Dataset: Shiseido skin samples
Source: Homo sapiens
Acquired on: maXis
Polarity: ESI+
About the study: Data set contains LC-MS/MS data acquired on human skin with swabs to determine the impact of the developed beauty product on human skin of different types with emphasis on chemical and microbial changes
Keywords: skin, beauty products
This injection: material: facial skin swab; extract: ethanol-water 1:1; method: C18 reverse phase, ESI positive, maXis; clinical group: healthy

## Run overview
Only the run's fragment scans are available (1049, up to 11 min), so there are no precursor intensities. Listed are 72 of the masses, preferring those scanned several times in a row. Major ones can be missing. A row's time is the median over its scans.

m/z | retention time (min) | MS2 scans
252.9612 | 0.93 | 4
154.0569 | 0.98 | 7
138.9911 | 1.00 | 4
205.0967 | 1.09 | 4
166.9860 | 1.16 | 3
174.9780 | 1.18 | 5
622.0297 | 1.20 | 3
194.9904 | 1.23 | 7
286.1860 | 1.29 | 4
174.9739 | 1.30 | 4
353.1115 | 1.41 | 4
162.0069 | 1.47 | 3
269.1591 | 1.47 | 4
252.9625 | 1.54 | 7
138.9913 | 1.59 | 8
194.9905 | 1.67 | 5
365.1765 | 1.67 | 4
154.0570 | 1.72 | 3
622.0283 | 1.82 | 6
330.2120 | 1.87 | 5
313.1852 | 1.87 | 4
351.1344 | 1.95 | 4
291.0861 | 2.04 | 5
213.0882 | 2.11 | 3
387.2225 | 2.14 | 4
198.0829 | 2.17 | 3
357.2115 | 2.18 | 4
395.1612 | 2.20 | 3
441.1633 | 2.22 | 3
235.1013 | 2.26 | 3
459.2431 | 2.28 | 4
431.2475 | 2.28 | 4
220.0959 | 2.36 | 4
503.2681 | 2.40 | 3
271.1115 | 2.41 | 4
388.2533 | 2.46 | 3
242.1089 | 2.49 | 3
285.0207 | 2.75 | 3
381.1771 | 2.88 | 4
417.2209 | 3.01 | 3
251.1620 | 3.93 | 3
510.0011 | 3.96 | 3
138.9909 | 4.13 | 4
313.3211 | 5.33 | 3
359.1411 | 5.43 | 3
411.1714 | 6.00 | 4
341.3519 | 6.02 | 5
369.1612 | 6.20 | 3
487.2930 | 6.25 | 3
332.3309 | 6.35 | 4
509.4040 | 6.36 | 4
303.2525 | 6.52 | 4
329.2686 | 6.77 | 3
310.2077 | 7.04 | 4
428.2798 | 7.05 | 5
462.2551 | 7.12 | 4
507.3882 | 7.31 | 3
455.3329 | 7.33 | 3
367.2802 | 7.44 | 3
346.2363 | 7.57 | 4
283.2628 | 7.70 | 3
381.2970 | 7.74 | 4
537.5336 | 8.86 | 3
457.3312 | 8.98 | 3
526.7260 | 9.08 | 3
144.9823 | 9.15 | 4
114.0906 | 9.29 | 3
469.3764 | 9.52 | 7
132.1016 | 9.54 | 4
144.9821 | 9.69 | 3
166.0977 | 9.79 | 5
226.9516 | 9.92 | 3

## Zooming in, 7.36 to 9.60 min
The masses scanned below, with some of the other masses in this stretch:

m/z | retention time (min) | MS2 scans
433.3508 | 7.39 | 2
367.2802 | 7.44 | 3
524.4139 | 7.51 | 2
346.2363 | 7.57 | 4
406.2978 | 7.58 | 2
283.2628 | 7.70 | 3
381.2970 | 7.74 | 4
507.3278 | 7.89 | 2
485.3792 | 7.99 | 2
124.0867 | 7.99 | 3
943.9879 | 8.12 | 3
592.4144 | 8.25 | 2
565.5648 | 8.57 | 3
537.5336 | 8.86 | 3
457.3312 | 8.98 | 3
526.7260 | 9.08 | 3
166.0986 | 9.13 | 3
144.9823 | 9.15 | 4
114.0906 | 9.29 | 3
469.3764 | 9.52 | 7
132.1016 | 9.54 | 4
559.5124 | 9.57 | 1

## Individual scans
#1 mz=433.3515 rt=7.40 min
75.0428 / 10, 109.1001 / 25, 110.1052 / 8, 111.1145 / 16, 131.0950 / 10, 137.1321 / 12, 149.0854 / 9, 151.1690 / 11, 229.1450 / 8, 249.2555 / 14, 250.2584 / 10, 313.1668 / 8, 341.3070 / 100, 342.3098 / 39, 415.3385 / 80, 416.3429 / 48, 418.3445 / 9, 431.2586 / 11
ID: [M+H]+ of C24H48O6; a weak lead is 3-(2,3-Dihydroxypropoxy)-2-hydroxypropyl stearate, CCCCCCCCCCCCCCCCCC(=O)OCC(O)COCC(O)CO or something close to it. Class: Glycerolipids.
Ranked candidates for C24H48O6 [M+H]+: 0.34 3-(2,3-Dihydroxypropoxy)-2-hydroxypropyl stearate, CCCCCCCCCCCCCCCCCC(=O)OCC(O)COCC(O)CO; 0.11 CC(C)CCCCCCCCCCCCCCC(=O)OCC(O)COCC(O)CO; 0.03 [2-(2,3-dihydroxypropoxy)-3-hydroxypropyl] octadecanoate, CCCCCCCCCCCCCCCCCC(=O)OCC(CO)OCC(O)CO; 0.52 none of these
Annotated peaks: 415.3385 = C24H47O5+; 341.3070 = C21H41O3+; 229.1450 = C12H21O4+; 137.1321 = C10H17+; 109.1001 = C8H13+; 75.0428 = C3H7O2+

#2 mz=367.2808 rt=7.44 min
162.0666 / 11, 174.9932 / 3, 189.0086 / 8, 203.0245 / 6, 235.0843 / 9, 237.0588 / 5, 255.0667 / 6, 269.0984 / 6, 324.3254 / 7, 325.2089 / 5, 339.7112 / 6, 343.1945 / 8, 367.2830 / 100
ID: Best ion formula, uncertain: C20H40NaO4+. Another ion of the same compound would help confirm this.

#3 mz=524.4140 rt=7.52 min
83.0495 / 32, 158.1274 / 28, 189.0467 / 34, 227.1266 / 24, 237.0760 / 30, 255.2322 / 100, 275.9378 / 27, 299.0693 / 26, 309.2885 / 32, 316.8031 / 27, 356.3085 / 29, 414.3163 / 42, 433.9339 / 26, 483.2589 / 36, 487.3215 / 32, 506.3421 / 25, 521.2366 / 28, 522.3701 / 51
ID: Ion formula C27H58NO8+; adduct and structure open. This scan alone may not settle the call. Much of the strong signal is not assigned to this ion.

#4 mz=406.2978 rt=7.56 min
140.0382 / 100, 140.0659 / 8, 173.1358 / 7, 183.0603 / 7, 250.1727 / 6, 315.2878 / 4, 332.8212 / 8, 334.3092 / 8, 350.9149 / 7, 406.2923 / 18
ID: Best ion formula, uncertain: C21H44NO4S+. This scan alone may not settle the call.
Ranked candidates for C21H43NO4S [M+H]+: 0.32 2-[methyl(octadecanoyl)amino]ethanesulfonic acid, CCCCCCCCCCCCCCCCCC(=O)N(C)CCS(=O)(=O)O; 0.68 none of these
Annotated peaks: 315.2878 = C19H39O3+; 173.1358 = C10H21S+; 140.0382 = C3H10NO3S+

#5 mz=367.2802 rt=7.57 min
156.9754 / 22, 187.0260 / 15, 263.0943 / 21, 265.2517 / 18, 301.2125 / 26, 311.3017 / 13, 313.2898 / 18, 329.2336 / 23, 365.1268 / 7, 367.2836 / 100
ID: Best ion formula, uncertain: C20H40NaO4+. Another ion of the same compound would help confirm this.

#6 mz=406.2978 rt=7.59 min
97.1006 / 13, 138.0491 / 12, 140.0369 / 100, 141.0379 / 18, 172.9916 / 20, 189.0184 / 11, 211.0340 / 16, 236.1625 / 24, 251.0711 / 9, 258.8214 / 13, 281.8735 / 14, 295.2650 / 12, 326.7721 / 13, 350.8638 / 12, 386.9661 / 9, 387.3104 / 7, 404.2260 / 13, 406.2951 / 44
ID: Best ion formula, uncertain: C21H44NO4S+. This scan alone may not settle the call.

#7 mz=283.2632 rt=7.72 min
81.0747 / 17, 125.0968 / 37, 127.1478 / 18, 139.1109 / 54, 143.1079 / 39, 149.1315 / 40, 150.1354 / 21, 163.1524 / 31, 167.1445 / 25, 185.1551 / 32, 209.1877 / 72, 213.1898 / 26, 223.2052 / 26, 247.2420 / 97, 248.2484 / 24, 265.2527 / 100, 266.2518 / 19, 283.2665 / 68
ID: Ion formula C18H35O2+; adduct and structure open.
Annotated peaks: 283.2665 = precursor; 265.2527 = C18H33O+; 247.2420 = C18H31+; 223.2052 = C15H27O+; 209.1877 = C14H25O+; 185.1551 = C11H21O2+; 167.1445 = C11H19O+; 149.1315 = C11H17+; 143.1079 = C8H15O2+; 139.1109 = C9H15O+; 127.1478 = C9H19+; 125.0968 = C8H13O+

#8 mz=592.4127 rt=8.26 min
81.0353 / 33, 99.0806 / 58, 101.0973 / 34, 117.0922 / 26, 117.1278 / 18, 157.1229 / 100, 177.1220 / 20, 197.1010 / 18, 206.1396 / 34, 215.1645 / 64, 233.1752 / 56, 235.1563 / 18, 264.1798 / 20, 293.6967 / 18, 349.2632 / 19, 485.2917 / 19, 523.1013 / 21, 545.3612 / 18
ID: By mass alone: 117.1278 C7H17O+, 81.0353 C5H5O+.

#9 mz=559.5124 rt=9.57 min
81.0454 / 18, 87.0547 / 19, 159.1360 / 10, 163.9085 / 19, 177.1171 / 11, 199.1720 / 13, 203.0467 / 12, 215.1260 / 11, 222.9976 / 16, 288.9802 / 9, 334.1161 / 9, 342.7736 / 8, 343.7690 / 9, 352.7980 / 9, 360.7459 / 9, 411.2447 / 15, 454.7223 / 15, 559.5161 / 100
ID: By mass alone: 87.0547 C3H7N2O+, 81.0454 C4H5N2+.

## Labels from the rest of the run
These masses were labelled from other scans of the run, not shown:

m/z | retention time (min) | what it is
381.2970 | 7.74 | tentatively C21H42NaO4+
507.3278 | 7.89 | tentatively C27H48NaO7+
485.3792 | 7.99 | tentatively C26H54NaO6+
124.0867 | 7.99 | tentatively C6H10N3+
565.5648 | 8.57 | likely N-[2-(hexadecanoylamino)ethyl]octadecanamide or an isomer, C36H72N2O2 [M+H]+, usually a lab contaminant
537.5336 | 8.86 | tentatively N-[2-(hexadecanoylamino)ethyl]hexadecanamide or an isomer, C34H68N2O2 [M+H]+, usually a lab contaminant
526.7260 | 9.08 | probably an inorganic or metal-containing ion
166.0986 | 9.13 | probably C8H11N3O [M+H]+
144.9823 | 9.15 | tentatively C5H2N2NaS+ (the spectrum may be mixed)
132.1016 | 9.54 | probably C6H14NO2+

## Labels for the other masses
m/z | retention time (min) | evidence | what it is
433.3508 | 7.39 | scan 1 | tentatively 3-(2,3-Dihydroxypropoxy)-2-hydroxypropyl stearate or an isomer, C24H48O6 [M+H]+, usually a lab contaminant
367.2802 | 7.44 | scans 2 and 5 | tentatively C20H40NaO4+
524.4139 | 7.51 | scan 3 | probably C27H58NO8+ (the spectrum may be mixed)
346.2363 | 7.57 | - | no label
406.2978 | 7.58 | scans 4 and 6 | tentatively C21H44NO4S+
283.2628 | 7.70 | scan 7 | C18H35O2+
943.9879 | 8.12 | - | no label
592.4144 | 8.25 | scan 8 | no label
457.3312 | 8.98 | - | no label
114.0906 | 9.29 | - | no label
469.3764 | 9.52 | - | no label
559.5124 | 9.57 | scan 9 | no label